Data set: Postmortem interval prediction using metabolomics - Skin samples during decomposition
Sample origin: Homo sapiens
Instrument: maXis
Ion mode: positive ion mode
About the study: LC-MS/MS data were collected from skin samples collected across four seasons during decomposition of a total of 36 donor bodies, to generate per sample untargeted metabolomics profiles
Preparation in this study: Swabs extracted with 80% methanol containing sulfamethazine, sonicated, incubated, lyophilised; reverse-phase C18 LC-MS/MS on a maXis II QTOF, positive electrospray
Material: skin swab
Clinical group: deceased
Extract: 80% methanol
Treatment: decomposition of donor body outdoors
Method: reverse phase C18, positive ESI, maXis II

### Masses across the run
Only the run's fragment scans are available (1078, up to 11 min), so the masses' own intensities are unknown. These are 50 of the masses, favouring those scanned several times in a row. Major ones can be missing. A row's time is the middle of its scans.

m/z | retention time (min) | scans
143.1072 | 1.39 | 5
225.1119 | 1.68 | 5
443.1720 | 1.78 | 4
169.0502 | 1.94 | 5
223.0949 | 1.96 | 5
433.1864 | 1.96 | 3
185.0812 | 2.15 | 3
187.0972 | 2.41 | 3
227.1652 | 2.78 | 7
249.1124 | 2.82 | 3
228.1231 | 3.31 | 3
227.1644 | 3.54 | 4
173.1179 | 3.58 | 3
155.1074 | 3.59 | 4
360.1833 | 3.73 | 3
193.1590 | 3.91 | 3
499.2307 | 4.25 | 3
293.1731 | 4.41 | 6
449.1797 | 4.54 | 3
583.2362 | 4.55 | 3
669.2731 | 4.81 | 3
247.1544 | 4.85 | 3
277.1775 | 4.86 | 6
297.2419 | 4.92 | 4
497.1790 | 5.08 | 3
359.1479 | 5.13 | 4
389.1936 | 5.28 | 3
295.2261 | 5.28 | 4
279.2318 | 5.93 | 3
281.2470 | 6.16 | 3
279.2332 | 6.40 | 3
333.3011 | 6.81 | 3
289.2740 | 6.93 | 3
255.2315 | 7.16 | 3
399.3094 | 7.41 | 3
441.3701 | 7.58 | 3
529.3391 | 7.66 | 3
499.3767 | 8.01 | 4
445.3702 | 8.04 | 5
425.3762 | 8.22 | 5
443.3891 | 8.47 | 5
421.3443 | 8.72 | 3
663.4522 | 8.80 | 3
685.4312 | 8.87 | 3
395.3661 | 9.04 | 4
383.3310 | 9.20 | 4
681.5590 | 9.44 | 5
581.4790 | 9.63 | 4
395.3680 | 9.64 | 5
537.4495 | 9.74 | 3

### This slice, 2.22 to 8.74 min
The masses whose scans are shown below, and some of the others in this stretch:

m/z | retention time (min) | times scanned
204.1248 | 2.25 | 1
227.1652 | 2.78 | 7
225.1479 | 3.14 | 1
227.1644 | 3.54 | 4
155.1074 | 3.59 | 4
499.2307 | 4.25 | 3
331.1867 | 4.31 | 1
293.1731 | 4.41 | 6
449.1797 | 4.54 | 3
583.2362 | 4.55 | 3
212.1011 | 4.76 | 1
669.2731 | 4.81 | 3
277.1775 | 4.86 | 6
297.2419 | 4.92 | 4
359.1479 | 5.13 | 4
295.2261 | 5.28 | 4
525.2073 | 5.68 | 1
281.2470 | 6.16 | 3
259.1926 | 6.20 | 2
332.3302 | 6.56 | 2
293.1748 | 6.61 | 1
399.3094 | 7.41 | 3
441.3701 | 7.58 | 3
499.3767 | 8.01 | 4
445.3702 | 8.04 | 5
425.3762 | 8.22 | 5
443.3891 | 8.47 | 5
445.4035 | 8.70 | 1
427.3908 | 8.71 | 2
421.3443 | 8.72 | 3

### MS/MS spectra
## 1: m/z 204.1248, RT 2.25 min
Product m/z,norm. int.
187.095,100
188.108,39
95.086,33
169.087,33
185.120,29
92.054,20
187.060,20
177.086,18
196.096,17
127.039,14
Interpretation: Likely formula C9H14O4 ([M+NH4]+, ion C9H18NO4+). A better scan would help confirm this.
Structure candidates for C9H14O4 [M+NH4]+, most likely first: 5-(2-Methylpropyl)tetrahydro-2-oxo-3-furancarboxylic acid, CC(C)CC1CC(C(=O)O)C(=O)O1: 6%; 5-Butyltetrahydro-2-oxo-3-furancarboxylic acid, CCCCC1CC(C(=O)O)C(=O)O1: 5%; not listed: 89%
Annotated peaks: 95.086 C7H11+; 127.039 C6H7O3+; 169.087 C9H13O3+ loss of H2O + NH3; 187.095 C9H15O4+ loss of NH3

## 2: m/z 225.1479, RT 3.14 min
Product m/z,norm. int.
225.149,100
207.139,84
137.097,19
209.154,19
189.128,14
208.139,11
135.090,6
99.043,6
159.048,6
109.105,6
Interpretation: Composition C13H21O3+; not identified further.
Annotated peaks: 99.043 C5H7O2+; 137.097 C9H13O+ loss of C4H8O2; 189.128 C13H17O+ loss of 2 H2O; 207.139 C13H19O2+ loss of H2O; 225.149 C13H21O3+ (precursor)

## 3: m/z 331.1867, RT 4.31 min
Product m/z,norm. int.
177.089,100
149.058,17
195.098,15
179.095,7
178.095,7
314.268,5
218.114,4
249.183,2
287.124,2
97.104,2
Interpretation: Composition C18H28NaO4+; not identified further.
Annotated peaks: 177.089 C9H14NaO2+; 195.098 C9H16NaO3+

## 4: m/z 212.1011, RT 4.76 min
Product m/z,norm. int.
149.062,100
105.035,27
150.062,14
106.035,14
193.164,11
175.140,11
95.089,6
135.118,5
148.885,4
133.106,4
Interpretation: Ion formula probably C11H15O4+. What was isolated is the M+1 isotope of that ion.

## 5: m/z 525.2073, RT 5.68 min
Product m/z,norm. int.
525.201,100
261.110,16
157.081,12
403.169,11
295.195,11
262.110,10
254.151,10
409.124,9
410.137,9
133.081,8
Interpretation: Unknown.

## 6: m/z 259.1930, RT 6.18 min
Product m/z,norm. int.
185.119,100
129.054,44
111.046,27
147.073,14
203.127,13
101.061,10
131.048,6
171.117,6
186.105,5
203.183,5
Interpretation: Fragments with one fitting formula: 101.061 C5H9O2+.

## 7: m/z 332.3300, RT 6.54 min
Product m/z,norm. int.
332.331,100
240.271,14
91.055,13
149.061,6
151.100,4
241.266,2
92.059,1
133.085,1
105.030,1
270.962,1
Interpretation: Composition C23H42N+; not identified further.
Annotated peaks: 91.055 C7H7+; 240.271 C16H34N+ loss of C7H8; 332.331 C23H42N+ (precursor)

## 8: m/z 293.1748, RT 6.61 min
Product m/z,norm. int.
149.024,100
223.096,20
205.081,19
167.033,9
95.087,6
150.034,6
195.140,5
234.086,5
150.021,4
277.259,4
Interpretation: Formula candidates: C17H25O4+ 0.45.

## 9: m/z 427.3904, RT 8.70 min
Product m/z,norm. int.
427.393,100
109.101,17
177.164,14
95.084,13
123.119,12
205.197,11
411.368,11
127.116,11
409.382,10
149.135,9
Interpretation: Composition C30H51O+; not identified further.
Annotated peaks: 95.084 C7H11+; 109.101 C8H13+; 123.119 C9H15+; 177.164 C13H21+; 205.197 C15H25+; 409.382 C30H49+ loss of H2O; 427.393 C30H51O+ (precursor)

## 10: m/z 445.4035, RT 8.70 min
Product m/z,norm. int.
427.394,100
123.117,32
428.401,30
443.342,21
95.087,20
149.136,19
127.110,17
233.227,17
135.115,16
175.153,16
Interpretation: Composition C30H53O2+; not identified further.
Annotated peaks: 95.087 C7H11+; 123.117 C9H15+; 127.110 C8H15O+; 135.115 C10H15+; 233.227 C17H29+; 427.394 C30H51O+ loss of H2O

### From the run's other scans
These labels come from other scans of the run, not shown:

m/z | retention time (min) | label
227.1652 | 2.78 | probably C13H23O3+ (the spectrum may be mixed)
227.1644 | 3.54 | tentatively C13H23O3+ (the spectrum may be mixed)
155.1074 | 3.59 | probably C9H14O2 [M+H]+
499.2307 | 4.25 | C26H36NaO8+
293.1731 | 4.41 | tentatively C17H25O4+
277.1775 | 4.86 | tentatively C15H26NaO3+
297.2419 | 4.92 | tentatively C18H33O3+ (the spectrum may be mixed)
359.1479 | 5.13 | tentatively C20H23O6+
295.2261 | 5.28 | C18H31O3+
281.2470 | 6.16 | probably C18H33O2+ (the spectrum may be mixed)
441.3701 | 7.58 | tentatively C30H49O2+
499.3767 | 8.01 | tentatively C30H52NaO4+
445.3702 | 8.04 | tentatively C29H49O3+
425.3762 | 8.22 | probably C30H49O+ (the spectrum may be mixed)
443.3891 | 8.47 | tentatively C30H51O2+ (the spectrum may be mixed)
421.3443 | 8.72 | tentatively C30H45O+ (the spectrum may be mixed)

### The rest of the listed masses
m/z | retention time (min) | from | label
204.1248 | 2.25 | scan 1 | probably C9H14O4 [M+NH4]+
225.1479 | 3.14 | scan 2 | C13H21O3+
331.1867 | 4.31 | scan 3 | C18H28NaO4+
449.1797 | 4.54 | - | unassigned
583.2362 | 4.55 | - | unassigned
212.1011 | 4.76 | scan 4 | perhaps an isotope peak of C11H15O4+
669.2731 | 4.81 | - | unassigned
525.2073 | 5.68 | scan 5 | unassigned
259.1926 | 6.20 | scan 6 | unassigned
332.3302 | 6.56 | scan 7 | C23H42N+
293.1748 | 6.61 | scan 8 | unassigned
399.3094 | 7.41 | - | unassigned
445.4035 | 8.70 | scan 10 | C30H53O2+
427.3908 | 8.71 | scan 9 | C30H51O+